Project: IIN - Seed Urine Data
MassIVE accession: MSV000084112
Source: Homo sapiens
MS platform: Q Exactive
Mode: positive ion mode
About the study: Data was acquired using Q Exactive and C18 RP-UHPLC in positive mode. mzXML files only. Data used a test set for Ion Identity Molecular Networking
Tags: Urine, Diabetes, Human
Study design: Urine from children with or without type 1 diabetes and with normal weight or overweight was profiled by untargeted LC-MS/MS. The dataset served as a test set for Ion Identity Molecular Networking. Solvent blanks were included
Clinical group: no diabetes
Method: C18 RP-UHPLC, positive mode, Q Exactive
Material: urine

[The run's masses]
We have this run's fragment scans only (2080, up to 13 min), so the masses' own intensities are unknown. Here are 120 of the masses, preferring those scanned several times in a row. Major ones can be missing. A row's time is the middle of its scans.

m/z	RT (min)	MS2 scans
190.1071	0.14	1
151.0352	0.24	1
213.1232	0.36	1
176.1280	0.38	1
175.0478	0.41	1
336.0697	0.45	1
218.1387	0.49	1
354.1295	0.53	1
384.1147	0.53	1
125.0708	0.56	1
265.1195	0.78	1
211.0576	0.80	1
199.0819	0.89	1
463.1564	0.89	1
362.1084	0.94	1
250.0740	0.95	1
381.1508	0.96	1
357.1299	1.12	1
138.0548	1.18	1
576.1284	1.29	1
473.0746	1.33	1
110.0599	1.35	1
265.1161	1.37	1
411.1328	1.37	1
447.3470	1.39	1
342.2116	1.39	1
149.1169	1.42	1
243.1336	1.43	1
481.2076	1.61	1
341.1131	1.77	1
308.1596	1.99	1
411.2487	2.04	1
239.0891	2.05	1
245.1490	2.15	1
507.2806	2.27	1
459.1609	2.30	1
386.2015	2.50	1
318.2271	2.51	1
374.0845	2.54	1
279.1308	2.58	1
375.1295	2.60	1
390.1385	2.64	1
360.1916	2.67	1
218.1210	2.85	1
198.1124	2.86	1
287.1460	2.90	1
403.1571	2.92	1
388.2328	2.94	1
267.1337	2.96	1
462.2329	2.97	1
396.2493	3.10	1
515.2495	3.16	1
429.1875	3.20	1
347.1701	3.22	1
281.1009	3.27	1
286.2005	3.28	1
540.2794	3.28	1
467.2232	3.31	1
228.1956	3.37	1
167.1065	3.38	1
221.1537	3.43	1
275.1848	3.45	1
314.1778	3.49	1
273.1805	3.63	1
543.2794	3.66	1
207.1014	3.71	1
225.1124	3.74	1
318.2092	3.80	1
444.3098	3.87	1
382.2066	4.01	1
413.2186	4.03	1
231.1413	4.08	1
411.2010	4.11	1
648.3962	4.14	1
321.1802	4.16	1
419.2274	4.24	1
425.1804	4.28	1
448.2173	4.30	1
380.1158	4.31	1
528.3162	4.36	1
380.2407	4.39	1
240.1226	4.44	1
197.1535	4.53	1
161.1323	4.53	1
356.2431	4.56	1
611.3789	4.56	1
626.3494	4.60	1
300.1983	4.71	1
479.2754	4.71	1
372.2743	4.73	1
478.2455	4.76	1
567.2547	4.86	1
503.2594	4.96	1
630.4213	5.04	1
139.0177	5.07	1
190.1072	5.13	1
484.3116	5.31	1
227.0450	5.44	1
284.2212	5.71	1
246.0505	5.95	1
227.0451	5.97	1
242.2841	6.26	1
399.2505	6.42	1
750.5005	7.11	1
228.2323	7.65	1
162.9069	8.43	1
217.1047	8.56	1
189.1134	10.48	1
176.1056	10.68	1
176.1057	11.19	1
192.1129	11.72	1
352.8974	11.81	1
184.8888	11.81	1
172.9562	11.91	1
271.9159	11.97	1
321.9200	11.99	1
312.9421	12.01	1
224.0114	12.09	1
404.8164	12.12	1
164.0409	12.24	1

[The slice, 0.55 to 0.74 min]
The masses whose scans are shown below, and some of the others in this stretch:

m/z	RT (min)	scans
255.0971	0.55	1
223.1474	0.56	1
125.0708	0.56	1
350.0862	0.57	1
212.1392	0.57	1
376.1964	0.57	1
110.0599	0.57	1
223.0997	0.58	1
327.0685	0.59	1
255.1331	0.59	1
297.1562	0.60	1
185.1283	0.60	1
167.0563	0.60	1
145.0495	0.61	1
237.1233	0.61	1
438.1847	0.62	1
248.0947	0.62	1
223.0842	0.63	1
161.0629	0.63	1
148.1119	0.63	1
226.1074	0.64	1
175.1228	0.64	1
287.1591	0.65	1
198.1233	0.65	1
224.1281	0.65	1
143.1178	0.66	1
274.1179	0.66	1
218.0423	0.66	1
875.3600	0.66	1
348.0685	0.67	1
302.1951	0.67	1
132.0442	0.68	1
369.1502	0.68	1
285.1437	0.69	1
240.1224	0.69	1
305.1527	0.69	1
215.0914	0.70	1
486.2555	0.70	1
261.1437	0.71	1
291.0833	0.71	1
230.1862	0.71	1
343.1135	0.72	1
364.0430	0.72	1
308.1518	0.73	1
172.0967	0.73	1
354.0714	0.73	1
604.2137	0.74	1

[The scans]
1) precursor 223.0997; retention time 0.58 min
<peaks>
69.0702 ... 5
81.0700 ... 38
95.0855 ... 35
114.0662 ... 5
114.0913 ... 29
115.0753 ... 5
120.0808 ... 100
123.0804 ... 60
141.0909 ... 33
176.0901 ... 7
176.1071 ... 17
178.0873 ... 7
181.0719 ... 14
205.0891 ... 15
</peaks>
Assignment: Mass differences fit H2O to 205.0891. Fragments with one fitting formula: 120.0808 C8H10N+, 115.0753 C6H11O2+, 95.0855 C7H11+, 81.0700 C6H9+, 69.0702 C5H9+. Commonly read as 120.0808 (phenylalanine immonium), though other structures fit.

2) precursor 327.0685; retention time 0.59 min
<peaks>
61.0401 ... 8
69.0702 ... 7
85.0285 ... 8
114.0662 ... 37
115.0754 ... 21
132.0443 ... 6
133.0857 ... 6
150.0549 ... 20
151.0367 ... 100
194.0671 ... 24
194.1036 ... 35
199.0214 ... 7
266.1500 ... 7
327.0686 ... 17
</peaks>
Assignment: Likely formula C12H16O9 ([M+Na]+, ion C12H16NaO9+).
Ranked candidates for C12H16O9 [M+Na]+: CC1=C(OC2OC(C(=O)O)C(O)C(O)C2O)C(=O)C(C)O1 (in silico) (11%); other (89%)
Fragment ions: 69.0702: C5H9+; 85.0285: C4H5O2+; 115.0754: C6H11O2+; 133.0857: C6H13O3+; 151.0367: C6H8NaO3+; 199.0214: C6H8NaO6+; 327.0686: C12H16NaO9+ precursor

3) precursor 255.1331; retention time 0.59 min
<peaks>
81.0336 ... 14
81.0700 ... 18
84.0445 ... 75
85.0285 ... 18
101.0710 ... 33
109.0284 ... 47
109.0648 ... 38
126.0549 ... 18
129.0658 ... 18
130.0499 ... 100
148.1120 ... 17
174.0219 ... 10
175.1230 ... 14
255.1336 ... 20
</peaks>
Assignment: The ion is C12H19N2O4+. Likely class: Carboxylic acids and derivatives.
Fragment ions: 81.0336: C5H5O+; 81.0700: C6H9+; 84.0445: C4H6NO+; 85.0285: C4H5O2+; 101.0710: C4H9N2O+; 109.0284: C6H5O2+; 109.0648: C7H9O+; 126.0549: C6H8NO2+; 129.0658: C5H9N2O2+; 130.0499: C5H8NO3+; 148.1120: C10H14N+; 175.1230: C11H15N2+ (CH4O4 lost); 255.1336: C12H19N2O4+ precursor

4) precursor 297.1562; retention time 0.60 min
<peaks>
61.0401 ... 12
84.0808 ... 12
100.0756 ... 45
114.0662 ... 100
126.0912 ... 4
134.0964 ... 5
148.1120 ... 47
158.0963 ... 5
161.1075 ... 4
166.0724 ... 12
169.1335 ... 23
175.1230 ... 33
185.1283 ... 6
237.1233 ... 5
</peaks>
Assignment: Fragments with one fitting formula: 169.1335 C9H17N2O+, 158.0963 C11H12N+, 148.1120 C10H14N+, 114.0662 C4H8N3O+, 100.0756 C5H10NO+, 84.0808 C5H10N+.

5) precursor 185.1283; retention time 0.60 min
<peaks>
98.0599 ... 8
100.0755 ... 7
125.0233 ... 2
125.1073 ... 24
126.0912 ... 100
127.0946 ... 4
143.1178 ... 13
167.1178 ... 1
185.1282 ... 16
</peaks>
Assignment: The ion is C9H17N2O2+. Likely class: Pyrrolidines.
Fragment ions: 98.0599: C5H8NO+ (C4H9NO lost); 100.0755: C5H10NO+ (C4H7NO lost); 125.1073: C7H13N2+ (C2H4O2 lost); 126.0912: C7H12NO+ (C2H5NO lost); 143.1178: C7H15N2O+ (C2H2O lost); 185.1282: C9H17N2O2+ precursor

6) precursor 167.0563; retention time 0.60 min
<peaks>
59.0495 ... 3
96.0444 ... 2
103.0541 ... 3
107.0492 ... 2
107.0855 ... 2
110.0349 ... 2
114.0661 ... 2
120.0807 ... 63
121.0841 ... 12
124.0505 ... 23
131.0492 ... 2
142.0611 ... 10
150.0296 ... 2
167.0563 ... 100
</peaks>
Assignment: Likely formula C6H6N4O2 ([M+H]+, ion C6H7N4O2+).

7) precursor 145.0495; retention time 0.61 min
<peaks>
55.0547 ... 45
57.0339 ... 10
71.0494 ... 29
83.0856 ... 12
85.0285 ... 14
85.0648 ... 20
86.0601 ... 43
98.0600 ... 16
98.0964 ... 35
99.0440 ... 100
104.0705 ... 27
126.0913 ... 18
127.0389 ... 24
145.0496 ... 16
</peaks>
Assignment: The ion is C6H9O4+.
Fragment ions: 55.0547: C4H7+ (C2H2O4 lost); 57.0339: C3H5O+ (C3H4O3 lost); 71.0494: C4H7O+ (C2H2O3 lost); 85.0285: C4H5O2+ (C2H4O2 lost); 99.0440: C5H7O2+ (CH2O2 lost); 127.0389: C6H7O3+ (H2O lost); 145.0496: C6H9O4+ precursor

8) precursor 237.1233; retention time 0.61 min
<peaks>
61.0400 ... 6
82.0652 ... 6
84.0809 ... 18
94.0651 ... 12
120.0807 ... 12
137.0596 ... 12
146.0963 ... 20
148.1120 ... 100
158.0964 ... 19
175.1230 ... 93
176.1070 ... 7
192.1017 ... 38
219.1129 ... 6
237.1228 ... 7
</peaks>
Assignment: The ion is C12H17N2O3+.
Ranked candidates for C12H18N2O4 [M+H-H2O]+: pyrraline, NC(CCCCn1c(C=O)ccc1CO)C(=O)O (25%); other (75%)
Fragment ions: 82.0652: C5H8N+; 84.0809: C5H10N+; 94.0651: C6H8N+; 120.0807: C8H10N+; 137.0596: C8H9O2+; 146.0963: C10H12N+ (C2H5NO3 lost); 148.1120: C10H14N+ (C2H3NO3 lost); 158.0964: C11H12N+ (CH5NO3 lost); 175.1230: C11H15N2+ (CH2O3 lost); 176.1070: C11H14NO+ (CH3NO2 lost); 192.1017: C11H14NO2+ (CH3NO lost); 219.1129: C12H15N2O2+ (H2O lost); 237.1228: C12H17N2O3+ precursor

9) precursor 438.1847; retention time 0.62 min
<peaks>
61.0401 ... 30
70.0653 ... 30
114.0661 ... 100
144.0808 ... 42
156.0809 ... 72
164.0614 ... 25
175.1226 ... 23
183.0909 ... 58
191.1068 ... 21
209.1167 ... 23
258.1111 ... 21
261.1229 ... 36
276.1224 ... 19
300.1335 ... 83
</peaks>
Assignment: Best ion formula, uncertain: C20H28N3O8+. This scan alone may not settle the call.
Fragment ions: 70.0653: C4H8N+; 114.0661: C4H8N3O+; 144.0808: C10H10N+; 156.0809: C11H10N+; 164.0614: C13H8+•; 175.1226: C11H15N2+; 183.0909: C12H11N2+; 191.1068: C12H15O2+; 209.1167: C12H17O3+; 261.1229: C14H17N2O3+; 276.1224: C15H18NO4+; 300.1335: C16H18N3O3+

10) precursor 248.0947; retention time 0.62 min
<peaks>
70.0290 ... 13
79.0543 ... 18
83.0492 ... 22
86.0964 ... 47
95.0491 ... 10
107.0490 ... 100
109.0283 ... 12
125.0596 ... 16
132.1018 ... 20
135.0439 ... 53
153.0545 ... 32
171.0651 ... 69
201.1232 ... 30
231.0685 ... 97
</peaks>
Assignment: The ion is C10H18NO4S+.
Fragment ions: 79.0543: C6H7+; 83.0492: C5H7O+; 95.0491: C6H7O+; 107.0490: C7H7O+; 109.0283: C6H5O2+; 125.0596: C7H9O2+; 135.0439: C8H7O2+; 153.0545: C8H9O3+; 171.0651: C8H11O4+ (C2H7NS lost); 231.0685: C10H15O4S+ (NH3 lost)

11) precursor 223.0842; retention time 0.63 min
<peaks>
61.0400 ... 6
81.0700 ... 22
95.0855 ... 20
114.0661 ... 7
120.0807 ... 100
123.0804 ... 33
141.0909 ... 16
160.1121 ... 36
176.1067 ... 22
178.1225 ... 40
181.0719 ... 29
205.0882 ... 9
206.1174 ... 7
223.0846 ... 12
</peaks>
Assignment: Fragments with one fitting formula: 141.0909 C8H13O2+, 120.0807 C8H10N+, 114.0661 C4H8N3O+, 81.0700 C6H9+. Commonly read as 120.0807 (phenylalanine immonium), though other structures fit.

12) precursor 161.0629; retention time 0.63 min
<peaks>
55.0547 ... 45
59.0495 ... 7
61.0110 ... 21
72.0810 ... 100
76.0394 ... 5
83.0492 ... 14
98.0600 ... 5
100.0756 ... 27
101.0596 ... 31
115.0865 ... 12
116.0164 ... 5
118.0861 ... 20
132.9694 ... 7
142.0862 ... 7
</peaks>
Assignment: The ion is C7H13O2S+. This ion alone may not settle the call. Some main peaks are unassigned, so the spectrum may be mixed.

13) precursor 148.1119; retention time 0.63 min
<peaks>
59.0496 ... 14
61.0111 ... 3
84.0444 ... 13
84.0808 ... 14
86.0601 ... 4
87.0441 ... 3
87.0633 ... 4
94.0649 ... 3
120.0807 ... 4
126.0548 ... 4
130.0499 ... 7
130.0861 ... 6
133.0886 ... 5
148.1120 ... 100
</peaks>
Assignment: The ion is C10H14N+. This scan alone may not settle the call.

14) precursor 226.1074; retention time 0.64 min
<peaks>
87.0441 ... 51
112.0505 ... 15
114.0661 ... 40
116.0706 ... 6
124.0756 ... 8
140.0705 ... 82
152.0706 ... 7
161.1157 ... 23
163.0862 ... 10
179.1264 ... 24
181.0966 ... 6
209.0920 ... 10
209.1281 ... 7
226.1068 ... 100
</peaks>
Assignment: Best ion formula, uncertain: C11H16NO4+. This scan alone may not settle the call.
Fragment ions: 87.0441: C4H7O2+; 124.0756: C7H10NO+; 140.0705: C7H10NO2+ (C4H6O2 lost); 152.0706: C8H10NO2+ (C3H6O2 lost); 226.1068: C11H16NO4+ precursor

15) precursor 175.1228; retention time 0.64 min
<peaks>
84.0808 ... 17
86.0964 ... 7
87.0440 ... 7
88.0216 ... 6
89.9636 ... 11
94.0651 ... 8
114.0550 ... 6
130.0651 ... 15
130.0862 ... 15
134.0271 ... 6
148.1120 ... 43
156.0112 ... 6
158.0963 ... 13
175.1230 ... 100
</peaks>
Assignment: The ion is C11H15N2+. Possibly formed in the source.
Fragment ions: 84.0808: C5H10N+ (C6H5N lost); 86.0964: C5H12N+ (C6H3N lost); 94.0651: C6H8N+ (C5H7N lost); 130.0651: C9H8N+ (C2H7N lost); 148.1120: C10H14N+ (HCN lost); 158.0963: C11H12N+ (NH3 lost); 175.1230: C11H15N2+ precursor

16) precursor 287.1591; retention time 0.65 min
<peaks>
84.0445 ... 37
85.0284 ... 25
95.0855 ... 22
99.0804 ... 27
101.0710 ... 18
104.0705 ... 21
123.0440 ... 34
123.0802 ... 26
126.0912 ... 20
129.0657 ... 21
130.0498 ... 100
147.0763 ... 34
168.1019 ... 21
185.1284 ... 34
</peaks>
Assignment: Likely formula C13H22N2O5 ([M+H]+, ion C13H23N2O5+). Likely class: Carboxylic acids and derivatives.
Fragment ions: 84.0445: C4H6NO+; 85.0284: C4H5O2+; 95.0855: C7H11+; 99.0804: C6H11O+; 101.0710: C4H9N2O+; 104.0705: C4H10NO2+; 123.0440: C7H7O2+; 123.0802: C8H11O+; 126.0912: C7H12NO+; 129.0657: C5H9N2O2+; 130.0498: C5H8NO3+; 147.0763: C5H11N2O3+; 168.1019: C9H14NO2+; 185.1284: C9H17N2O2+

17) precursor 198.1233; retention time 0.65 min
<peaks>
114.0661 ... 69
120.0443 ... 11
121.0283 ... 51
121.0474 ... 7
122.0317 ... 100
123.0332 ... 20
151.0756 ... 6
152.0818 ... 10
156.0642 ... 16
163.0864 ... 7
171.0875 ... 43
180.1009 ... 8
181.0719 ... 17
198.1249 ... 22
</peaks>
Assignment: Best ion formula, uncertain: C9H16N3O2+. This spectrum alone may not be enough to confirm it. Some main peaks are unassigned, so the spectrum may be mixed.

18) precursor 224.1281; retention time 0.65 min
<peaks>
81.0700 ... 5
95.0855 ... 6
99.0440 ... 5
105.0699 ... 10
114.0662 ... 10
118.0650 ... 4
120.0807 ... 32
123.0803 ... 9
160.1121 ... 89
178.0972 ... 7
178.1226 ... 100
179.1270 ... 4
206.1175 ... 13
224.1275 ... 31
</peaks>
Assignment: The ion is C12H18NO3+.
Fragment ions: 81.0700: C6H9+; 95.0855: C7H11+; 99.0440: C5H7O2+; 105.0699: C8H9+; 120.0807: C8H10N+; 123.0803: C8H11O+; 160.1121: C11H14N+ (CH2O2 + H2O lost); 178.1226: C11H16NO+ (CH2O2 lost); 206.1175: C12H16NO2+ (H2O lost); 224.1275: C12H18NO3+ precursor

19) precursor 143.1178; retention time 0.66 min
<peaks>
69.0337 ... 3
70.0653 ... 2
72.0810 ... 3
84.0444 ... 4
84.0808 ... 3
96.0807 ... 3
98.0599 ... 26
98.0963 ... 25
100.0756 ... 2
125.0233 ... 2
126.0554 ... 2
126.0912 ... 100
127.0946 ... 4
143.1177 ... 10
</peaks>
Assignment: The ion is C7H15N2O+.
Fragment ions: 98.0599: C5H8NO+ (C2H7N lost); 98.0963: C6H12N+ (CH3NO lost); 126.0912: C7H12NO+ (NH3 lost); 143.1177: C7H15N2O+ precursor

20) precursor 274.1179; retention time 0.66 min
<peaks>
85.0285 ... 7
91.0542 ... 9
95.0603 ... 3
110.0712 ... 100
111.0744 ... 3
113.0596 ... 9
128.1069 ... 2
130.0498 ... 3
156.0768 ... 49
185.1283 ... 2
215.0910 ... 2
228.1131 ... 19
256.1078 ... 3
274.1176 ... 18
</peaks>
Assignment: C14H15N3O3, [M+H]+, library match (level 2). SMILES O=C(Cc1ccccc1)NC(Cc1cnc[nH]1)C(=O)O.
Fragment ions: 91.0542: C7H7+ benzyl/tropylium; 95.0603: C5H7N2+; 110.0712: C5H8N3+ histidine immonium; 156.0768: C6H10N3O2+ (*NC(Cc1cnc[nH]1)C(=O)O); 228.1131: C13H14N3O+ (CH2O2 lost); 256.1078: C14H14N3O2+ (H2O lost); 274.1176: C14H16N3O3+ precursor

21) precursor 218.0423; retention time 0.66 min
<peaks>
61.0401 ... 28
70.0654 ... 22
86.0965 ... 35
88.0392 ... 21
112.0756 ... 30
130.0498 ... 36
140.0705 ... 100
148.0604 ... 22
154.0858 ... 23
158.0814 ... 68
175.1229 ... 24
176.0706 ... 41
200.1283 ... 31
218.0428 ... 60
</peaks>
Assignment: Best ion formula, uncertain: C9H9NNaO4+. This ion alone may not settle the call. Some main peaks are unassigned, so the spectrum may be mixed.

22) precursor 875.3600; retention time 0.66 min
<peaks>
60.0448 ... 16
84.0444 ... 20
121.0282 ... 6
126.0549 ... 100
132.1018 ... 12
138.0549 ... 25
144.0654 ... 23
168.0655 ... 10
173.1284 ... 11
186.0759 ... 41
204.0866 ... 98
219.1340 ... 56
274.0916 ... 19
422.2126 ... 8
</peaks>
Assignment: Best ion formula, uncertain: C34H59N4O22+.
Fragment ions: 60.0448: C2H6NO+; 84.0444: C4H6NO+; 121.0282: C7H5O2+; 126.0549: C6H8NO2+; 132.1018: C6H14NO2+; 138.0549: C7H8NO2+; 144.0654: C6H10NO3+; 168.0655: C8H10NO3+; 173.1284: C8H17N2O2+; 186.0759: C8H12NO4+; 204.0866: C8H14NO5+; 219.1340: C9H19N2O4+; 274.0916: C11H16NO7+

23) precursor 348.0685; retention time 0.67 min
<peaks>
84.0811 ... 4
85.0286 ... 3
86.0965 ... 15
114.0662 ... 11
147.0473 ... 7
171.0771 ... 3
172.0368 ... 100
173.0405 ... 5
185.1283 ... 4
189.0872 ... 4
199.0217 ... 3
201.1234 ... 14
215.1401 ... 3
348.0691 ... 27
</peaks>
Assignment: Likely formula C14H15NO8 ([M+Na]+, ion C14H15NNaO8+). Likely class: Organooxygen compounds.
Ranked candidates for C14H15NO8 [M+Na]+: Dihyroxy-1H-indole glucuronide I, O=C(O)C1OC(Oc2cc3[nH]ccc3cc2O)C(O)C(O)C1O (8%); O=C1Nc2ccccc2C1OC1OC(C(=O)O)C(O)C(O)C1O (in silico) (5%); other (87%)
Fragment ions: 172.0368: C8H7NNaO2+; 348.0691: C14H15NNaO8+ precursor

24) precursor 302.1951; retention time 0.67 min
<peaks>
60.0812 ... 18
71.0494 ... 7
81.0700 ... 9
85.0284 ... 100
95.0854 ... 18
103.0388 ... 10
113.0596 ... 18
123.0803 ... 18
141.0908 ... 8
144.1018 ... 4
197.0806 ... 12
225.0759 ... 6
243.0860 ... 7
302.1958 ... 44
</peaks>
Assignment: CAR 8:1;O, C15H27NO5, [M+H]+; acylcarnitine by its class-specific fragments.
Fragment ions: 60.0812: C3H10N+; 71.0494: C4H7O+; 81.0700: C6H9+; 85.0284: C4H5O2+; 95.0854: C7H11+; 103.0388: C4H7O3+; 113.0596: C6H9O2+; 123.0803: C8H11O+; 141.0908: C8H13O2+; 144.1018: C7H14NO2+; 302.1958: C15H28NO5+ precursor

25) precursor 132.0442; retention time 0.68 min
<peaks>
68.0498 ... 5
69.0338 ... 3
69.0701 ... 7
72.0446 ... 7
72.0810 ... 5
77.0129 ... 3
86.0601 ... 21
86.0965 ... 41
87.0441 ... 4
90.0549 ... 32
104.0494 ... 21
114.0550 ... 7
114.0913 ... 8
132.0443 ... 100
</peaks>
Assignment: The ion is C8H6NO+. This ion alone may not settle the call.

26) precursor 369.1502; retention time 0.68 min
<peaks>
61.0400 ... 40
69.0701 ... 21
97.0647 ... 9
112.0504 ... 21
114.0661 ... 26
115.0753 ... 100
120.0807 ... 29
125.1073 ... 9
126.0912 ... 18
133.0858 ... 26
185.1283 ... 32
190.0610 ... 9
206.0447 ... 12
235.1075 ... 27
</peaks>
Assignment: Fragments with one fitting formula: 133.0858 C6H13O3+, 126.0912 C7H12NO+, 125.1073 C7H13N2+, 120.0807 C8H10N+, 115.0753 C6H11O2+, 114.0661 C4H8N3O+, 112.0504 C4H6N3O+, 97.0647 C6H9O+, 69.0701 C5H9+. Commonly read as 133.0858 (polyethylene glycol unit), 120.0807 (phenylalanine immonium), though other structures fit.

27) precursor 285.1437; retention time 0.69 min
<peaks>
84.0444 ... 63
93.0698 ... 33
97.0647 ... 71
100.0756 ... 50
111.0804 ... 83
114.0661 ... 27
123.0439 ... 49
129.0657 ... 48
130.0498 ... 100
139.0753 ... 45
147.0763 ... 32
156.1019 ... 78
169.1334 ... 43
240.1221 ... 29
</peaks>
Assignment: Best ion formula, uncertain: C13H21N2O5+.
Fragment ions: 84.0444: C4H6NO+; 93.0698: C7H9+; 97.0647: C6H9O+; 100.0756: C5H10NO+; 111.0804: C7H11O+; 123.0439: C7H7O2+; 129.0657: C5H9N2O2+; 130.0498: C5H8NO3+; 139.0753: C8H11O2+; 147.0763: C5H11N2O3+; 156.1019: C8H14NO2+; 169.1334: C9H17N2O+; 240.1221: C12H18NO4+ (CH3NO lost)

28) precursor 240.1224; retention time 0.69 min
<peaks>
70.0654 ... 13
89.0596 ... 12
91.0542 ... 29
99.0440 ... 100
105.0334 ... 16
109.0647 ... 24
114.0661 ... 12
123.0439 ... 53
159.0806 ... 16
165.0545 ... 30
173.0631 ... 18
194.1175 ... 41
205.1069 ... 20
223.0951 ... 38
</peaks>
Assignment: The ion is C12H18NO4+.
Fragment ions: 70.0654: C4H8N+; 89.0596: C4H9O2+; 91.0542: C7H7+; 99.0440: C5H7O2+; 105.0334: C7H5O+; 109.0647: C7H9O+; 123.0439: C7H7O2+; 159.0806: C11H11O+; 165.0545: C9H9O3+ (C3H9NO lost); 194.1175: C11H16NO2+ (CH2O2 lost)

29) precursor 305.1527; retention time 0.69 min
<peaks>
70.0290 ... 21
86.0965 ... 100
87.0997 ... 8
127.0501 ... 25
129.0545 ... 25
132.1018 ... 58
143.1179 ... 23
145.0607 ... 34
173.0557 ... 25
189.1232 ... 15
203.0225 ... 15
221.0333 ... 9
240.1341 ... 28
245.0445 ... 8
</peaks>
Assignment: Fragments with one fitting formula: 173.0557 C6H9N2O4+, 145.0607 C5H9N2O3+, 143.1179 C7H15N2O+, 132.1018 C6H14NO2+, 129.0545 C6H9O3+, 127.0501 C5H7N2O2+, 86.0965 C5H12N+, 70.0290 C3H4NO+. Commonly read as 86.0965 (leucine or isoleucine immonium), though other structures fit. Tentative formulas, best first: C13H25N2O4S+ 0.25.

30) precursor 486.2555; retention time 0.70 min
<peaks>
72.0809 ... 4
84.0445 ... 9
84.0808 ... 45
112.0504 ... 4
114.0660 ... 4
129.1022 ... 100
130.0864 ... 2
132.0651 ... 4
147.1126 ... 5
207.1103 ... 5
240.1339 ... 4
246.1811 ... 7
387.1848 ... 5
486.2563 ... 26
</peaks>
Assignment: The ion is C21H36N5O8+.
Fragment ions: 72.0809: C4H10N+; 84.0445: C4H6NO+; 84.0808: C5H10N+; 129.1022: C6H13N2O+; 132.0651: C5H10NO3+; 147.1126: C6H15N2O2+; 240.1339: C11H18N3O3+; 246.1811: C11H24N3O3+; 486.2563: C21H36N5O8+ precursor

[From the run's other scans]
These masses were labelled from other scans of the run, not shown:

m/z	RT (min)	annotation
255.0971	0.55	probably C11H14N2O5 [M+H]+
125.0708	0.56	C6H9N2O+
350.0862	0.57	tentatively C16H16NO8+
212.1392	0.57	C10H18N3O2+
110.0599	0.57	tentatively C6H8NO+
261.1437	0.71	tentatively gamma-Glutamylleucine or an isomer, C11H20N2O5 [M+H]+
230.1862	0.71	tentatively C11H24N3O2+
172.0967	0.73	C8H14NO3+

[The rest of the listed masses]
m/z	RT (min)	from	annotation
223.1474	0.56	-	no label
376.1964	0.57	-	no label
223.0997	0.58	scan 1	no label
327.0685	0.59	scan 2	probably C12H16O9 [M+Na]+
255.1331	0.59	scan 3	C12H19N2O4+
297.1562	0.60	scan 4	no label
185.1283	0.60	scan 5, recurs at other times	C9H17N2O2+ (perhaps background, or a peak's tail)
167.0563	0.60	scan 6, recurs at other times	probably C6H6N4O2 [M+H]+ (perhaps background, or a peak's tail)
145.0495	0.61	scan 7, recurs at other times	C6H9O4+ (perhaps background, or a peak's tail)
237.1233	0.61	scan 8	C12H17N2O3+
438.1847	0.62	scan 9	tentatively C20H28N3O8+
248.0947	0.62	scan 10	C10H18NO4S+
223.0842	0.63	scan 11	no label
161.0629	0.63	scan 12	probably C7H13O2S+ (the spectrum may be mixed)
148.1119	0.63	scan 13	probably C10H14N+
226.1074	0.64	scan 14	tentatively C11H16NO4+
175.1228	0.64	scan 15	C11H15N2+
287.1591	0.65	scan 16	probably C13H22N2O5 [M+H]+
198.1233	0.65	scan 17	tentatively C9H16N3O2+ (the spectrum may be mixed)
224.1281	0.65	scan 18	C12H18NO3+
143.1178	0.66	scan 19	C7H15N2O+
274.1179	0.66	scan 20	putatively O=C(Cc1ccccc1)NC(Cc1cnc[nH]1)C(=O)O, C14H15N3O3 [M+H]+
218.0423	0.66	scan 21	tentatively C9H9NNaO4+ (the spectrum may be mixed)
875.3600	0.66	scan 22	tentatively C34H59N4O22+
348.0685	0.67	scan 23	probably C14H15NO8 [M+Na]+
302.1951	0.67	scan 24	CAR 8:1;O, C15H27NO5 [M+H]+
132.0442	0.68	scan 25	probably C8H6NO+
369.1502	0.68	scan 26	no label
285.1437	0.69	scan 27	tentatively C13H21N2O5+
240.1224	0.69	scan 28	C12H18NO4+
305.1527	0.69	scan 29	no label
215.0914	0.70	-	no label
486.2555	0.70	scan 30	C21H36N5O8+
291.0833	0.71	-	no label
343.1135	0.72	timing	probably [M+NH4]+ of the molecule that gives 348.0685 (C14H15NO8)
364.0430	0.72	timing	probably [M+K]+ of the molecule that gives 348.0685 (C14H15NO8)
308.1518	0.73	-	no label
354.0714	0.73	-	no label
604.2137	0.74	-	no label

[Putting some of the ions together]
- At 0.67 min, 3 masses probably come from one molecule, C14H15NO8: 348.0685 [M+Na]+, 343.1135 [M+NH4]+ and 364.0430 [M+K]+.